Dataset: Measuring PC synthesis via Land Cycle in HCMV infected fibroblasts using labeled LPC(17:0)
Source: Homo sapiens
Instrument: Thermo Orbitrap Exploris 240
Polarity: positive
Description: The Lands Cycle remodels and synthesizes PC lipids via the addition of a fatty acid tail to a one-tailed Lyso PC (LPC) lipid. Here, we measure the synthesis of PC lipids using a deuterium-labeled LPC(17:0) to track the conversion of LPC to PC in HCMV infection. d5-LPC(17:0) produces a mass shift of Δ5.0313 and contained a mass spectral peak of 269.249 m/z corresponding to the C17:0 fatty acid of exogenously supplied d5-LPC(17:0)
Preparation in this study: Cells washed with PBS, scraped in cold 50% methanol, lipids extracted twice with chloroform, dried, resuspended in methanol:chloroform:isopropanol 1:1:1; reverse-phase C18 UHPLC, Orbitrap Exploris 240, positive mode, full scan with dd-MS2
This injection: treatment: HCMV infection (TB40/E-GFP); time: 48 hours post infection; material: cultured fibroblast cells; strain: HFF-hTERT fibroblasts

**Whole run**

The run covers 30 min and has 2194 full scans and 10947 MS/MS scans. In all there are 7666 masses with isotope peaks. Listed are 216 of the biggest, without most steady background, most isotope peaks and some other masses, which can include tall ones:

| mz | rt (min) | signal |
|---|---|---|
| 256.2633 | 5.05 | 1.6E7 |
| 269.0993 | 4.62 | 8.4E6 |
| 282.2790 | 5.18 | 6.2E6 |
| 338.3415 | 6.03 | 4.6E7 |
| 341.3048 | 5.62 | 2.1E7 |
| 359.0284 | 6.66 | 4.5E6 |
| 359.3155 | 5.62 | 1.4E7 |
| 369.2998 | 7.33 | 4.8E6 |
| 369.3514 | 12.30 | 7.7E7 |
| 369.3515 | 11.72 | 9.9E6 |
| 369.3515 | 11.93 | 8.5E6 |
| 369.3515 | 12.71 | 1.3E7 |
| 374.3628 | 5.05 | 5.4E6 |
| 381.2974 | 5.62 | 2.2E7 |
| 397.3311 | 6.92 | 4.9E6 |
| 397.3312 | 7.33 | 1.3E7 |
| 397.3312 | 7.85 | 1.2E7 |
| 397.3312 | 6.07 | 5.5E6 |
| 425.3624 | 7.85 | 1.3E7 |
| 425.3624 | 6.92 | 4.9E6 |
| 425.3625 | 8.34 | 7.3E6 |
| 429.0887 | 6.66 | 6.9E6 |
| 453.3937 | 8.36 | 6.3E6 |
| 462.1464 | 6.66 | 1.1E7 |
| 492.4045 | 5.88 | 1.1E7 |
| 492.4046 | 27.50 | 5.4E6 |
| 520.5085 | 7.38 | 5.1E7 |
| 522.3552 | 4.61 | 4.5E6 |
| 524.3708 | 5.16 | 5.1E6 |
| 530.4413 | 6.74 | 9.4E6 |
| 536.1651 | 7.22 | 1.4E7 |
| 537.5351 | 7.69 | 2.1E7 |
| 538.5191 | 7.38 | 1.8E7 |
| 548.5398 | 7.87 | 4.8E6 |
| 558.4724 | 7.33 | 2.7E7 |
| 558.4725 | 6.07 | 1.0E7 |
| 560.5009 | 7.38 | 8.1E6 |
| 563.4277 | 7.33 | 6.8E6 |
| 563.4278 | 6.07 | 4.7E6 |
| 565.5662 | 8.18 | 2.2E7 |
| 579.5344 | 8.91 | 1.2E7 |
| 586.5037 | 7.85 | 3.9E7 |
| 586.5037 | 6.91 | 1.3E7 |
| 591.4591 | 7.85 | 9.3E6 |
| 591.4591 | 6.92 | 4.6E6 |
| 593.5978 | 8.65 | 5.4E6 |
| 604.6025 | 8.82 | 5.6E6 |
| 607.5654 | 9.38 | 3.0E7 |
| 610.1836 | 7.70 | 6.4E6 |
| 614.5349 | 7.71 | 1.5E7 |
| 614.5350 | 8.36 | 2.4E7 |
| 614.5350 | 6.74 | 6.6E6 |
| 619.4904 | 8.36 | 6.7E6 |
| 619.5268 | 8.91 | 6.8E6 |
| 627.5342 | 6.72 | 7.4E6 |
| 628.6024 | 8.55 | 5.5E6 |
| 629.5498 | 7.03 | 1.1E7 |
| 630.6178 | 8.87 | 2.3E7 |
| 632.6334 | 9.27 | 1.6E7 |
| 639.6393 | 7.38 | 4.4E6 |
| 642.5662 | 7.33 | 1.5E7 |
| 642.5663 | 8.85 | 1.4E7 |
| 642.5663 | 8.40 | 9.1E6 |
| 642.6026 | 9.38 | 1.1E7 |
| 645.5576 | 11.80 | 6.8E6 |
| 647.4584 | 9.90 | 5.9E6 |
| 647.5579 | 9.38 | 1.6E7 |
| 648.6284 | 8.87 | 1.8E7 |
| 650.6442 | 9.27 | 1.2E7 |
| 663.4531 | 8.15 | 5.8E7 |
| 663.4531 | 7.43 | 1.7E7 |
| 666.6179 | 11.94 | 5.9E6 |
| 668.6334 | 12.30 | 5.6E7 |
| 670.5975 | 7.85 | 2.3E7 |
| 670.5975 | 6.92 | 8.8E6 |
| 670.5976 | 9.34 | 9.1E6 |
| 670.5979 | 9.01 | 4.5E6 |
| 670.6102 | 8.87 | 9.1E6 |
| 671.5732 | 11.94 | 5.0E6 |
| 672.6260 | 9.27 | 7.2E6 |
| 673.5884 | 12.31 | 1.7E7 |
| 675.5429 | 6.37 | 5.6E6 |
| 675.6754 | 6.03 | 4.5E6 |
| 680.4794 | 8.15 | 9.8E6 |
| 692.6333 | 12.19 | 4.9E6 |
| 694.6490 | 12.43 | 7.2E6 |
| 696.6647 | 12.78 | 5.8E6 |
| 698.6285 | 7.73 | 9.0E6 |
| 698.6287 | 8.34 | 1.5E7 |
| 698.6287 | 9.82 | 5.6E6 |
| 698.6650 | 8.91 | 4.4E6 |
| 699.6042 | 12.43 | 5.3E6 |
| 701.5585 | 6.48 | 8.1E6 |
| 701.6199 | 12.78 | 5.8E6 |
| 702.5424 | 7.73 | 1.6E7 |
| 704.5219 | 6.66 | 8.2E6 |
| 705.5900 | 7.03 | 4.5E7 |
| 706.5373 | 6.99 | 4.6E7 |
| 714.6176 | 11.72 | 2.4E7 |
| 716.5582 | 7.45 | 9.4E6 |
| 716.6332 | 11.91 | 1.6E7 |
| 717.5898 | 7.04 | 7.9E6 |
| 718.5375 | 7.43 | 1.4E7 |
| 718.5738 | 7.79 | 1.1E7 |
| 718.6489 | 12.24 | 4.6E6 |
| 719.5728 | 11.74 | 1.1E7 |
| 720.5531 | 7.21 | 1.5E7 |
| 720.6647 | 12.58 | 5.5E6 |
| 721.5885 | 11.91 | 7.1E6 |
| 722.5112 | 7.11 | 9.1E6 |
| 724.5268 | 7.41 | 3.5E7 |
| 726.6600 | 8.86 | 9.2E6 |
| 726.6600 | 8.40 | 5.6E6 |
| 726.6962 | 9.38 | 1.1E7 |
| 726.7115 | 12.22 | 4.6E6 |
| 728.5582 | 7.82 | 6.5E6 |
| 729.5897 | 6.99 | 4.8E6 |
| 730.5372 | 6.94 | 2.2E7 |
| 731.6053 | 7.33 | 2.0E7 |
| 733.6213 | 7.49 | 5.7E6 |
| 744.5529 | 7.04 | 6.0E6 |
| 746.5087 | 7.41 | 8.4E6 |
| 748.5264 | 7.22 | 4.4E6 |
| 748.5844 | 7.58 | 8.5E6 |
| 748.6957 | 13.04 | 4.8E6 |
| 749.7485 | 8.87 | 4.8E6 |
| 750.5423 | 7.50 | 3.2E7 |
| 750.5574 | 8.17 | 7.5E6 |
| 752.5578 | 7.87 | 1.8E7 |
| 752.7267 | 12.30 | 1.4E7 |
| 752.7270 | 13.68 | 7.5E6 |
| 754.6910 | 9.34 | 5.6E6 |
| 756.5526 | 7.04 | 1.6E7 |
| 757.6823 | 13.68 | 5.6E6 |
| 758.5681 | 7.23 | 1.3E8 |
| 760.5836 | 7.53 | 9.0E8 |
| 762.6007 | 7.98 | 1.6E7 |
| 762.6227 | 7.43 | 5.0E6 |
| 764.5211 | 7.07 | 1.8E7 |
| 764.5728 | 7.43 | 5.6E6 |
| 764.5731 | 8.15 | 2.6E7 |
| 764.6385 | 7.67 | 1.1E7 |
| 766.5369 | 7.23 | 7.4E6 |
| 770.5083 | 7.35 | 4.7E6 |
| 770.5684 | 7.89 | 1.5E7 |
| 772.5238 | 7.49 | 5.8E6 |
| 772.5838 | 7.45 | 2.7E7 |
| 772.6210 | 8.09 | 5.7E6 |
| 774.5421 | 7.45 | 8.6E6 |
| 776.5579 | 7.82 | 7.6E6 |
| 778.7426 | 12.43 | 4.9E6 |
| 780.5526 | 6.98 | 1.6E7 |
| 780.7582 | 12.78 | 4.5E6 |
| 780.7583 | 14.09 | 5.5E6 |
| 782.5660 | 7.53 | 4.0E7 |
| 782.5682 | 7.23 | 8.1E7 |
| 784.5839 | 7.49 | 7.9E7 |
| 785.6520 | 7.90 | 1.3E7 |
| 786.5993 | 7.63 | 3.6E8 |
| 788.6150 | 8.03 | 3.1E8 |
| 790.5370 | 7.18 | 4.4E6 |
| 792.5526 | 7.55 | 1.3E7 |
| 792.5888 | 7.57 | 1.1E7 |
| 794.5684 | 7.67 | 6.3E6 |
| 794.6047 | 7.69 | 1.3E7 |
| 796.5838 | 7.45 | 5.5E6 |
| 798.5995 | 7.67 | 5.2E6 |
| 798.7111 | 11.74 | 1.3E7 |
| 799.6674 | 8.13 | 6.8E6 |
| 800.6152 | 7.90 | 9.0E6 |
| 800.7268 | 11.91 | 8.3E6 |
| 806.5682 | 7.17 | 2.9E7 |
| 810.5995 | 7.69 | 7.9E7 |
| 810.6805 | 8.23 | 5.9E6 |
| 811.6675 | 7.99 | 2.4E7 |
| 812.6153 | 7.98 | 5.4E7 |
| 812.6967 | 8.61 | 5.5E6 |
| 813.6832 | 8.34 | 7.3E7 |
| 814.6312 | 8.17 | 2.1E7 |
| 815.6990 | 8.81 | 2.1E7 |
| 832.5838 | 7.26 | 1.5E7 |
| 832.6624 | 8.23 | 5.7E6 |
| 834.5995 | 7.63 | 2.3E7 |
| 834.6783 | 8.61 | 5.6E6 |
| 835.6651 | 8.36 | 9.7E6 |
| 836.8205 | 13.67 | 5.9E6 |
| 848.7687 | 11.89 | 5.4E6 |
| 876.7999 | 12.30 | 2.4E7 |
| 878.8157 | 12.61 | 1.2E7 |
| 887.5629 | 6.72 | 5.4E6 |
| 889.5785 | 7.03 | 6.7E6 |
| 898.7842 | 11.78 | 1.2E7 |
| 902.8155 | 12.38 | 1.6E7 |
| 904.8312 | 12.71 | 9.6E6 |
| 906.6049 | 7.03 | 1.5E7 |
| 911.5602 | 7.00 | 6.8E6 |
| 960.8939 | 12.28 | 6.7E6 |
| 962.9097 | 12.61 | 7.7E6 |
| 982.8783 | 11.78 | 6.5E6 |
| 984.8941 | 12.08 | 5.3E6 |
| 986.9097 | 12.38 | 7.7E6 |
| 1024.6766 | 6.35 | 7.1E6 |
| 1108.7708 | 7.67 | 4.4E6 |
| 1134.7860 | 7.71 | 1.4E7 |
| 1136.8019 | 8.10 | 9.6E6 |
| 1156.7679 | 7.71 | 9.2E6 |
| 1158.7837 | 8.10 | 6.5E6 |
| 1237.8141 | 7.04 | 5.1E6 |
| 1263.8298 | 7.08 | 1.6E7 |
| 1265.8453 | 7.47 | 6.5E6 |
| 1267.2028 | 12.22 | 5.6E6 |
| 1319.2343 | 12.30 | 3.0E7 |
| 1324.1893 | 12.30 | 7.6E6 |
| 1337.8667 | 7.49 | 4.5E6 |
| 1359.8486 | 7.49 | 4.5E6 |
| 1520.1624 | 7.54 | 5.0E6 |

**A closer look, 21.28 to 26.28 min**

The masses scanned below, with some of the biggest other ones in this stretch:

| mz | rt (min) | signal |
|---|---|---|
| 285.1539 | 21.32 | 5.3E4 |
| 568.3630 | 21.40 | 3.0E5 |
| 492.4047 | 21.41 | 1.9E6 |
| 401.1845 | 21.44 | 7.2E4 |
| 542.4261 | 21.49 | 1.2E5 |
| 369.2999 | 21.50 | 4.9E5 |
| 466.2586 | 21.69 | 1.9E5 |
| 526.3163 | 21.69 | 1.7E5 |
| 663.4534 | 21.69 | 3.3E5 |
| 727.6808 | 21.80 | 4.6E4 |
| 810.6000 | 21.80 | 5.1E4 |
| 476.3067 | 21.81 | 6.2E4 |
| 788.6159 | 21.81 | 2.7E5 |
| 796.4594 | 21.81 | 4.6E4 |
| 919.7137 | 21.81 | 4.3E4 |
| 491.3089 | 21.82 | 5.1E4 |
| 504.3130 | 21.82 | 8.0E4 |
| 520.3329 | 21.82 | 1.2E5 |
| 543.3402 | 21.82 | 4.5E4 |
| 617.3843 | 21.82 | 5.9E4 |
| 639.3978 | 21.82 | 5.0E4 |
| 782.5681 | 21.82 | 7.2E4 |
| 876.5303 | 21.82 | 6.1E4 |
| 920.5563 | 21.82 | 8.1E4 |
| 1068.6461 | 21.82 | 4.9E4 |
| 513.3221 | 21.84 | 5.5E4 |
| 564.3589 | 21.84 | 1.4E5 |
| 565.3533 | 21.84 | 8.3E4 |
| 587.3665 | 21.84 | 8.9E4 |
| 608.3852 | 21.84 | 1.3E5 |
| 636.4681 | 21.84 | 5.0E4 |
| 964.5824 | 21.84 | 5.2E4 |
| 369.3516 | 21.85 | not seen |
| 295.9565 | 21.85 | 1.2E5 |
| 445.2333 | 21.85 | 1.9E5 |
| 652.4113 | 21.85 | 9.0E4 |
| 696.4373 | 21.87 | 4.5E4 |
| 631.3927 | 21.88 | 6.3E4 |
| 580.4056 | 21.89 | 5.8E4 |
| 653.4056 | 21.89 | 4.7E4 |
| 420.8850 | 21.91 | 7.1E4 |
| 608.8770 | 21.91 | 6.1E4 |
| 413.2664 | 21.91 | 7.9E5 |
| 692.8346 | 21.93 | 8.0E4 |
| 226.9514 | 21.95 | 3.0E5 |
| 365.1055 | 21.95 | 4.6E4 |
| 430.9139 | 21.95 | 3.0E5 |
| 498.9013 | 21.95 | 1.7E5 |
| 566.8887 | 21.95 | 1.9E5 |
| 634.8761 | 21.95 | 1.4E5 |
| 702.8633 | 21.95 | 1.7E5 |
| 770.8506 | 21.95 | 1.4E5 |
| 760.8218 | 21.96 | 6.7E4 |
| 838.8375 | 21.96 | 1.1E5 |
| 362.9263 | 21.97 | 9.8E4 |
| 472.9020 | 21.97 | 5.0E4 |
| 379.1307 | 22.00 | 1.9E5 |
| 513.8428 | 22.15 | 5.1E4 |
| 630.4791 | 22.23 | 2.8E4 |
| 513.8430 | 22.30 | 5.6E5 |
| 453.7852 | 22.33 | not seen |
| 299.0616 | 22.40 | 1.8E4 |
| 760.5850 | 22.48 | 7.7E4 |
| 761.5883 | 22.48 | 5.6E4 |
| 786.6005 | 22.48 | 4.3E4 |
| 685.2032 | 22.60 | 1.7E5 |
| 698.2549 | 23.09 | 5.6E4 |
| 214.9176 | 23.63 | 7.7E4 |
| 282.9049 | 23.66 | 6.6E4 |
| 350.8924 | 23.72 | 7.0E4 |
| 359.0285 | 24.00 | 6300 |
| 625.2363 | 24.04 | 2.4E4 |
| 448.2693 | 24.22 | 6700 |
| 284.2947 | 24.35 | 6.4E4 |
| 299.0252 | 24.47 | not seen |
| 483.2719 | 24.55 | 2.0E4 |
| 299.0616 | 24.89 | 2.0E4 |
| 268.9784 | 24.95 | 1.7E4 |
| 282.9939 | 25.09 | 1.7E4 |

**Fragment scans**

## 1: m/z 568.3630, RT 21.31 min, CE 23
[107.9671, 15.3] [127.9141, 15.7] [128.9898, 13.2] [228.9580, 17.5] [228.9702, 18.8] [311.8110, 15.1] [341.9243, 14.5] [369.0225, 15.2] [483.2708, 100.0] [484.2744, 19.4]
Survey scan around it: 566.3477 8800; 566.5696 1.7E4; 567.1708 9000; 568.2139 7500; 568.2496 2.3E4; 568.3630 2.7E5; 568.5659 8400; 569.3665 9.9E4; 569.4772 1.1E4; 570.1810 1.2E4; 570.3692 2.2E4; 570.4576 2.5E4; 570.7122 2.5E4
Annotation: Best ion formula, uncertain: C34H50NO6+. A better scan would help confirm this.

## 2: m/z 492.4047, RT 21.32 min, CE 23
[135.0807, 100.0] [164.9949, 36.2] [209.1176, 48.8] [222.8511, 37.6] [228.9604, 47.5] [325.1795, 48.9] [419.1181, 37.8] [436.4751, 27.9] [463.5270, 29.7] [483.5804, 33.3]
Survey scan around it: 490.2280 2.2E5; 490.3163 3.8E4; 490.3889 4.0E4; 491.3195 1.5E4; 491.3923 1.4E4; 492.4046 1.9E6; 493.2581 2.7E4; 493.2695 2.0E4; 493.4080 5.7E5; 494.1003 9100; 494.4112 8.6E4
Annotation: Best ion formula, uncertain: C30H54NO4+. Much of the strong signal is not assigned to this ion.

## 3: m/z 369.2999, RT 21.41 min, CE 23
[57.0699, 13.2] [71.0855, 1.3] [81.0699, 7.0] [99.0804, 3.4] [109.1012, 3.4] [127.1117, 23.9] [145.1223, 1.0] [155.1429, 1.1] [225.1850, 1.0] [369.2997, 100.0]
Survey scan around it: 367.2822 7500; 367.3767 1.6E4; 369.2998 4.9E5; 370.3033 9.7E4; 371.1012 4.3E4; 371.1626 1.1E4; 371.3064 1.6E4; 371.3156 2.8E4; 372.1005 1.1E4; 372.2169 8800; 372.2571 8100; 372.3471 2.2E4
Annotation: Best ion formula, uncertain: C22H41O4+.
Peak formulas, by exact mass:
- 57.0699 C4H9+
- 71.0855 C5H11+
- 81.0699 C6H9+
- 99.0804 C6H11O+
- 109.1012 C8H13+
- 127.1117 C8H15O+
- 145.1223 C8H17O2+
- 155.1429 C10H19O+
- 225.1850 C14H25O2+
- 369.2997 precursor

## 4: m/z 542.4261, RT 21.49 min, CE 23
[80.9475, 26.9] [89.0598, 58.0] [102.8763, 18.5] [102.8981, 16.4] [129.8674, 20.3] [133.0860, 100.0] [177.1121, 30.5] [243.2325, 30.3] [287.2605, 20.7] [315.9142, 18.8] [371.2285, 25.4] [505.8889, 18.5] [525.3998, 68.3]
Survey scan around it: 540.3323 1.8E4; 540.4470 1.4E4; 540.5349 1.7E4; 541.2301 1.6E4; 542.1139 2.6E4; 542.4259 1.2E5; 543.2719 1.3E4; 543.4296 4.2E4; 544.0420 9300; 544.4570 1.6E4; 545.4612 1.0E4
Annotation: Composition C27H60NO9+; not identified further. (p = 1.00). Likely class: Organooxygen compounds.
Peak formulas, by exact mass:
- 89.0598 C4H9O2+
- 133.0860 C6H13O3+
- 177.1121 C8H17O4+
- 243.2325 C15H31O2+
- 287.2605 C20H33N+•
- 371.2285 C16H35O9+
- 525.3998 C27H57O9+ (loss of NH3)

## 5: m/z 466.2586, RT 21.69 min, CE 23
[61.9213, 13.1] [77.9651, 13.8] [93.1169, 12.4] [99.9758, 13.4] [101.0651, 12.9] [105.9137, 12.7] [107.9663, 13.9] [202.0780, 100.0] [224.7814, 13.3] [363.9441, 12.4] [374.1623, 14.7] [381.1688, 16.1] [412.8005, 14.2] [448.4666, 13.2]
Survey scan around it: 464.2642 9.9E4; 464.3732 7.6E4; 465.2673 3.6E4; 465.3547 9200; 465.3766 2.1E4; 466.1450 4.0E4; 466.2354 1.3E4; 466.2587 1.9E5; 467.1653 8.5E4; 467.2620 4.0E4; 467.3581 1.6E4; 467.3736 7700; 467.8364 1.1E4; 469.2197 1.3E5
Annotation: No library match. Ranked ion formulas (unconfirmed): C20H40N3O7S+, score 0.20.

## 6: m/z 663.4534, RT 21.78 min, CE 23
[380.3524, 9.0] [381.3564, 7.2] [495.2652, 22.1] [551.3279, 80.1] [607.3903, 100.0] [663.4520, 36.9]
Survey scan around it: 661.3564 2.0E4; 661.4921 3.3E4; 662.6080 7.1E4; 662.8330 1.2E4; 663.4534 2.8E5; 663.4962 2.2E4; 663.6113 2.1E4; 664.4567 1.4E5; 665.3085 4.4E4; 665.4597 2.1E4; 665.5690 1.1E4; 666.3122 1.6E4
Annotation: Likely Tris(2,4-di-tert-butylphenyl)phosphate, CC(C)(C)c1ccc(OP(=O)(Oc2ccc(C(C)(C)C)cc2C(C)(C)C)Oc2ccc(C(C)(C)C)cc2C(C)(C)C)c(C(C)(C)C)c1 (C42H63O4P, [M+H]+). (p = 0.78). Likely class: Organic phosphoric acids and derivatives.
Possible structures for C42H63O4P [M+H]+ (probability):
- Tris(2,4-di-tert-butylphenyl)phosphate, CC(C)(C)c1ccc(OP(=O)(Oc2ccc(C(C)(C)C)cc2C(C)(C)C)Oc2ccc(C(C)(C)C)cc2C(C)(C)C)c(C(C)(C)C)c1: 0.78
- not listed: 0.22
Peak formulas, by exact mass:
- 495.2652 C30H40O4P+
- 551.3279 C34H48O4P+
- 607.3903 C38H56O4P+ (loss of C4H8)
- 663.4520 precursor

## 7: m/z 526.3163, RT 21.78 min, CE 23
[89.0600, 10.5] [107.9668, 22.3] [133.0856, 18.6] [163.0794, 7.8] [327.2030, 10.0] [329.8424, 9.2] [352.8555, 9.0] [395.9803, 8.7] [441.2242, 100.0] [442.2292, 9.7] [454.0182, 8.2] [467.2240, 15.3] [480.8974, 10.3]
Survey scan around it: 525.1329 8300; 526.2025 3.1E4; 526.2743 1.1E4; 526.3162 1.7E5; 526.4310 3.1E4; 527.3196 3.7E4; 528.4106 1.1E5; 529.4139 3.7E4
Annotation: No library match. No confident formula.

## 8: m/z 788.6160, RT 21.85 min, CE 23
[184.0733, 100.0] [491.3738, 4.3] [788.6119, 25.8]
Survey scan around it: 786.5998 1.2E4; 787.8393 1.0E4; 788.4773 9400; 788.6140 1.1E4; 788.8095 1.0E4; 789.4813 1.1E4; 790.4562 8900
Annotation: Ion C44H87NO8P+, likely [M+H]+ of C44H86NO8P; structure open. (p = 0.87) Likely class: Glycerophospholipids. A better scan would help confirm this. The spectrum may be mixed.
Peak formulas, by exact mass:
- 184.0733 C5H15NO4P+
- 788.6119 precursor

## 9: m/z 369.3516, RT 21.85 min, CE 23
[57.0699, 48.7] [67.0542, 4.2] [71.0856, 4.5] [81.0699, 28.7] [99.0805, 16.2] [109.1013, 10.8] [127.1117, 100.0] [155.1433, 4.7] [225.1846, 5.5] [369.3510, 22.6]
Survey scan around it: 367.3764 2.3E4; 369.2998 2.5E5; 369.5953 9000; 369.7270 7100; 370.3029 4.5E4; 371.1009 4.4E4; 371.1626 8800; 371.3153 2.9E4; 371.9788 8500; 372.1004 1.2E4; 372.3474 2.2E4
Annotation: Best ion formula, uncertain: C27H45+. Possibly formed in the source.

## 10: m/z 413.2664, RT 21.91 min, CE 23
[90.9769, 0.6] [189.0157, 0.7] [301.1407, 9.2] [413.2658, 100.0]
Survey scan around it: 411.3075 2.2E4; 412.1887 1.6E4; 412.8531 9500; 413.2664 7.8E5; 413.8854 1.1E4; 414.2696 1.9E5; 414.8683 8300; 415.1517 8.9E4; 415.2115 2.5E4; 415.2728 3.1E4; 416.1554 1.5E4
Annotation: Composition C24H38NaO4+; not identified further. (p = 0.93). Likely class: Benzene and substituted derivatives.
Peak formulas, by exact mass:
- 189.0157 C8H6NaO4+
- 301.1407 C16H22NaO4+
- 413.2658 precursor

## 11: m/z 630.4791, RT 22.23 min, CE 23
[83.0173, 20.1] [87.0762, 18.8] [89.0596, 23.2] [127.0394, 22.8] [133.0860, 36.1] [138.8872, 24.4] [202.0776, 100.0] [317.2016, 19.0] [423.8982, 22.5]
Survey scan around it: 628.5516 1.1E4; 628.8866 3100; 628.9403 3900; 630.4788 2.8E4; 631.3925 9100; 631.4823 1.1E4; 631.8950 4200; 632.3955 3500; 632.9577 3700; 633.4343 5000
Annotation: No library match. No confident formula.

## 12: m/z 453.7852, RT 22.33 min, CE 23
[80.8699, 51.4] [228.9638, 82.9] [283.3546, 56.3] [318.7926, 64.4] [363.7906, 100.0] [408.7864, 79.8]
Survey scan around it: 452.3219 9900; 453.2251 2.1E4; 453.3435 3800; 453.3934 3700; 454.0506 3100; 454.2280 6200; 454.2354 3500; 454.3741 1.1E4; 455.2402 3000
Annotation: Likely inorganic or metal-containing ion. (p = 0.65)

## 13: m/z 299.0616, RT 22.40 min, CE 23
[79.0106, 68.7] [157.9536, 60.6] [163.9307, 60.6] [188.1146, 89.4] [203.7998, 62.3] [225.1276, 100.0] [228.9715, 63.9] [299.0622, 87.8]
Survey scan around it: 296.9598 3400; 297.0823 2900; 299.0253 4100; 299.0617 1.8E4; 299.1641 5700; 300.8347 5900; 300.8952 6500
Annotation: Best ion formula, uncertain: C20H12OP+. Possibly formed in the source. Much of the strong signal is not assigned to this ion.

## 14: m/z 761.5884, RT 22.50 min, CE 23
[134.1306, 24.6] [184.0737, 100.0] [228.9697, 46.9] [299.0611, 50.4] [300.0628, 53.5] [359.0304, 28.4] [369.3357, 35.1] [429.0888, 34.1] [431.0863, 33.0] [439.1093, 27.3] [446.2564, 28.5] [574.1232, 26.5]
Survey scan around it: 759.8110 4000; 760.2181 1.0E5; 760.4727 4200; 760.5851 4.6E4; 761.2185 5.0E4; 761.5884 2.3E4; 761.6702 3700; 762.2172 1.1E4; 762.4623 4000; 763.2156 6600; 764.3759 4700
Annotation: Composition C42H83NO8P+; not identified further. The selected precursor is its M+1 isotope peak. The spectrum may be mixed.

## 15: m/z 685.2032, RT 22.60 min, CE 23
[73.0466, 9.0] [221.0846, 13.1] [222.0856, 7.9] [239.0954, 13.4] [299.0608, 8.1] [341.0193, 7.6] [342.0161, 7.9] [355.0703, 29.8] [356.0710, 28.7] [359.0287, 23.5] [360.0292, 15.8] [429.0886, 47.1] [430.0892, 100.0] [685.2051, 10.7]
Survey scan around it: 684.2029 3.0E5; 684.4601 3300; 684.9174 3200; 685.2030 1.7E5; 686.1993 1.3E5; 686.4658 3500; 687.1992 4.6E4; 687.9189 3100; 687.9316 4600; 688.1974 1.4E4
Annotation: Likely siloxane background ion. (p = 0.95)

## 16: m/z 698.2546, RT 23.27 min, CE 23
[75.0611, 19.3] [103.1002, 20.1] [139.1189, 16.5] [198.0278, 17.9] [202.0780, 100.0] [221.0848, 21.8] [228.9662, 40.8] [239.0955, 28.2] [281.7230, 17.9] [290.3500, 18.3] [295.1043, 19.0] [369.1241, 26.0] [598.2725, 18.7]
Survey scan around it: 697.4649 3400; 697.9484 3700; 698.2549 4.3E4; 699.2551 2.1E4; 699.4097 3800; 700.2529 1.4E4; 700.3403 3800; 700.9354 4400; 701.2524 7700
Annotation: Likely siloxane background ion. A better scan would help confirm this. (p = 0.93)

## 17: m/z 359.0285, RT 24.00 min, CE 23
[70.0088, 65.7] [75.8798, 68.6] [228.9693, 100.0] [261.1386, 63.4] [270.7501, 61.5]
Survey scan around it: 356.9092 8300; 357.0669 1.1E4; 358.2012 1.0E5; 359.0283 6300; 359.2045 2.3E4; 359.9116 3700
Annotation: Likely inorganic or metal-containing ion. (p = 0.65) The spectrum may be mixed.

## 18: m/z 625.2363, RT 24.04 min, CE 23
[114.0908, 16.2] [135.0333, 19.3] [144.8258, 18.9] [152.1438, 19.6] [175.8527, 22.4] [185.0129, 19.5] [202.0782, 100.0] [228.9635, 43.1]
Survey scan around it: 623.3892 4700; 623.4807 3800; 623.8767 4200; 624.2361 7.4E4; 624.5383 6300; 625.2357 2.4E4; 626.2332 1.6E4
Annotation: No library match. No confident formula.

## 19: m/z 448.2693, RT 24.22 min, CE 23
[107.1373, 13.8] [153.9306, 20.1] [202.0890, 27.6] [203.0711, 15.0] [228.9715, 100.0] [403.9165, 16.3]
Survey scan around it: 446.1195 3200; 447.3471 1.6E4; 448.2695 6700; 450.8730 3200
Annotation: Best ion formula, uncertain: C25H38NO6+. Much of the strong signal is not assigned to this ion.

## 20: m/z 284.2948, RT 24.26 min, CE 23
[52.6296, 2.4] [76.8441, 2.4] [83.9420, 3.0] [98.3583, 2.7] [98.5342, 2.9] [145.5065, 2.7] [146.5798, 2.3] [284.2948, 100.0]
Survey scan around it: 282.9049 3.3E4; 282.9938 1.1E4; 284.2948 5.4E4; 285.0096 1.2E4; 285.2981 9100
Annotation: Best ion formula, uncertain: C18H38NO+. A better scan would help confirm this.

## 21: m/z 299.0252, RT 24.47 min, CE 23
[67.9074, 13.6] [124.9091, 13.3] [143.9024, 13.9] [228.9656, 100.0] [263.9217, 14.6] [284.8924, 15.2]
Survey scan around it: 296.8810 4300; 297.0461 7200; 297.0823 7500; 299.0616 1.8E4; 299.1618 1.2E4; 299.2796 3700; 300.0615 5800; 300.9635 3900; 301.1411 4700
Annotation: Likely inorganic or metal-containing ion. (p = 0.65)

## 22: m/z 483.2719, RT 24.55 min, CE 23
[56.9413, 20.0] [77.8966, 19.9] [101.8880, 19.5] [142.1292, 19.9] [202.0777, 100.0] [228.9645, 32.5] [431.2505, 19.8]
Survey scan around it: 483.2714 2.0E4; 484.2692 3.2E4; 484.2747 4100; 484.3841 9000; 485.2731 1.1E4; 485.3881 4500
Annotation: Best ion formula, uncertain: C27H40NaO6+. This ion alone may not settle the call. Much of the strong signal is not assigned to this ion.

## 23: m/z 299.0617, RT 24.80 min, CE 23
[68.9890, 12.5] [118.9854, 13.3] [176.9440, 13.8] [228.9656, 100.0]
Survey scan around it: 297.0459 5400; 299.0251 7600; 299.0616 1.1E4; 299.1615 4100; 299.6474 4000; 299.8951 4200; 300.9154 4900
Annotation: Likely inorganic or metal-containing ion. (p = 0.65) The spectrum may be mixed.

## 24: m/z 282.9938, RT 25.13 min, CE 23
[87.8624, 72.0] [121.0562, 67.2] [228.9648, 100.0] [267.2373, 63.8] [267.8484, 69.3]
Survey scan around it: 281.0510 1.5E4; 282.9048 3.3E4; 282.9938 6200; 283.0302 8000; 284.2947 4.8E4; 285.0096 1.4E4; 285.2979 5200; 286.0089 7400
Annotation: Likely inorganic or metal-containing ion. (p = 0.65) The spectrum may be mixed.

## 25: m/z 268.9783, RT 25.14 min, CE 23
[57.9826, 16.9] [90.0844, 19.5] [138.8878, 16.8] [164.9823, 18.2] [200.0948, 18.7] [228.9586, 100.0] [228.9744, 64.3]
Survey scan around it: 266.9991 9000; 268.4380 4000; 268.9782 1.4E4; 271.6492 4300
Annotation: Likely inorganic or metal-containing ion. (p = 0.65)

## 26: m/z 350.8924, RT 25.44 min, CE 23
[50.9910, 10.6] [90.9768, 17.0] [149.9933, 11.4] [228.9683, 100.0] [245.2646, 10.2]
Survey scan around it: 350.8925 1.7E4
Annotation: Likely inorganic or metal-containing ion. A better scan would help confirm this. (p = 0.78)

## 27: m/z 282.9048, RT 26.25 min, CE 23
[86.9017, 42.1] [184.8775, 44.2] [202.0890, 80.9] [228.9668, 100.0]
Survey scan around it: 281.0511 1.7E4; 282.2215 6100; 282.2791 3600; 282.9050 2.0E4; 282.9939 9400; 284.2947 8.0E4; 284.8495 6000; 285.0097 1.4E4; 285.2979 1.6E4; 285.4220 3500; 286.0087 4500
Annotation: Likely inorganic or metal-containing ion. (p = 0.80)

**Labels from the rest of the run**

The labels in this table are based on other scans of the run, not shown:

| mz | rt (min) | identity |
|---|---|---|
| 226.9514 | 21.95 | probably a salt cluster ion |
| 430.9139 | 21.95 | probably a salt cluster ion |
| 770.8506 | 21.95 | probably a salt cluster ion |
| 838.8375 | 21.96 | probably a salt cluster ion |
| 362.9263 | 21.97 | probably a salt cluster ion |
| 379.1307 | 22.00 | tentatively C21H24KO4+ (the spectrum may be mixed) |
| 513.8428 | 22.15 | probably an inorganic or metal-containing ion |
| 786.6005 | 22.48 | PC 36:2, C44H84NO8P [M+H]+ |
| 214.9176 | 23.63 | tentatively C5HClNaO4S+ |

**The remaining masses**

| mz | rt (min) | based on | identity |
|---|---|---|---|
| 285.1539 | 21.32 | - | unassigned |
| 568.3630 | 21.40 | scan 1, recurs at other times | tentatively C34H50NO6+ (perhaps background, or a peak's tail) |
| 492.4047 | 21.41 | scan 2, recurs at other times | tentatively C30H54NO4+ (the spectrum may be mixed) (perhaps background, or a peak's tail) |
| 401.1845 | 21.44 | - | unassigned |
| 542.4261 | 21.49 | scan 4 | C27H60NO9+ |
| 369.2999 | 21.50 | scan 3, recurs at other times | tentatively C22H41O4+ (perhaps background, or a peak's tail) |
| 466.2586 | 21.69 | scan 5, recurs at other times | unassigned (perhaps background, or a peak's tail) |
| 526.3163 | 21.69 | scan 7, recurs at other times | unassigned (perhaps background, or a peak's tail) |
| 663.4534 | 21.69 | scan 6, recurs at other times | likely Tris(2,4-di-tert-butylphenyl)phosphate, C42H63O4P [M+H]+, usually a lab contaminant (perhaps background, or a peak's tail) |
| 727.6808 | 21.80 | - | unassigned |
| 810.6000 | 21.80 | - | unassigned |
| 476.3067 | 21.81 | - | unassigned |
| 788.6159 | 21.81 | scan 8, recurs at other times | probably C44H86NO8P [M+H]+ (the spectrum may be mixed) (perhaps background, or a peak's tail) |
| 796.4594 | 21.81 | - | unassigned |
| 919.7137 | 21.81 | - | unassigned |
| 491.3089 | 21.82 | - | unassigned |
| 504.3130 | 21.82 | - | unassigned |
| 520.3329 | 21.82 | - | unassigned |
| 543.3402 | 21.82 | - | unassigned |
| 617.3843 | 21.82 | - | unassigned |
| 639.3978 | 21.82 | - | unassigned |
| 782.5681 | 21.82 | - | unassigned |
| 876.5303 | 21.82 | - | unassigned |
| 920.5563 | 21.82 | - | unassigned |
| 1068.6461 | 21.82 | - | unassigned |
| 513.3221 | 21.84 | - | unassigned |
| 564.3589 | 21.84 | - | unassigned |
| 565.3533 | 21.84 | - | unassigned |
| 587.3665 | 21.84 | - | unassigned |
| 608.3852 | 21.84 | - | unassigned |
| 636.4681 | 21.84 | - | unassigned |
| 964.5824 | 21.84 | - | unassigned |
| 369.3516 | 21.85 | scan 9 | tentatively C27H45+ (not in the survey scan, so doubtful) |
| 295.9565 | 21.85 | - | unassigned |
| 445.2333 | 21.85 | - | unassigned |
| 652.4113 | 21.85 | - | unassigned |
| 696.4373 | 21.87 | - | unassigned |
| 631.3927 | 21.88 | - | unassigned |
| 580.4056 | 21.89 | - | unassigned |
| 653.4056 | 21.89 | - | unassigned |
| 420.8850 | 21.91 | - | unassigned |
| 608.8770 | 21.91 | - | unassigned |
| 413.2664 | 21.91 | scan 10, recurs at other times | C24H38NaO4+ (perhaps background, or a peak's tail) |
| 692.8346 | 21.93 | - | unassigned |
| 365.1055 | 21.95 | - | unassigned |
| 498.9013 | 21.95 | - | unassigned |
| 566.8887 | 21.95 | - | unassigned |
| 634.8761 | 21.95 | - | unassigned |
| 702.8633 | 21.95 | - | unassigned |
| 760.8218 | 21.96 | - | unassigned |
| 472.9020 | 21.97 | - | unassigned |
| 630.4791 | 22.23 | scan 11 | unassigned |
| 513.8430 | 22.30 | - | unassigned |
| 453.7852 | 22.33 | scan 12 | probably an inorganic or metal-containing ion (not in the survey scan, so doubtful) |
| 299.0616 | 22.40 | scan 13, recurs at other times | tentatively C20H12OP+ (the spectrum may be mixed) (perhaps background, or a peak's tail) |
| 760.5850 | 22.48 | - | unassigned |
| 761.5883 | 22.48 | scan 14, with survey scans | probably an isotope peak of 760.5850 |
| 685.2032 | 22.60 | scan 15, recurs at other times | probably a siloxane background ion (perhaps background, or a peak's tail) |
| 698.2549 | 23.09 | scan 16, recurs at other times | probably a siloxane background ion (perhaps background, or a peak's tail) |
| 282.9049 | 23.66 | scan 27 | probably an inorganic or metal-containing ion |
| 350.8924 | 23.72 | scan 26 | probably an inorganic or metal-containing ion |
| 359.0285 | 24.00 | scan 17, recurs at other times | probably an inorganic or metal-containing ion (perhaps background, or a peak's tail) |
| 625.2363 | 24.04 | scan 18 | unassigned |
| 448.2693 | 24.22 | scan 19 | tentatively C25H38NO6+ (the spectrum may be mixed) |
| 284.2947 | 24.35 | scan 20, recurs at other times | tentatively C18H38NO+ (perhaps background, or a peak's tail) |
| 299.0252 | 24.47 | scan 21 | probably an inorganic or metal-containing ion (not in the survey scan, so doubtful) |
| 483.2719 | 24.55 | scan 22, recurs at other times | tentatively C27H40NaO6+ (the spectrum may be mixed) (perhaps background, or a peak's tail) |
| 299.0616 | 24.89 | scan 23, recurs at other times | probably an inorganic or metal-containing ion (perhaps background, or a peak's tail) |
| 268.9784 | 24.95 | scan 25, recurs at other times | probably an inorganic or metal-containing ion (perhaps background, or a peak's tail) |
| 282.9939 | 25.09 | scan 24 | probably an inorganic or metal-containing ion |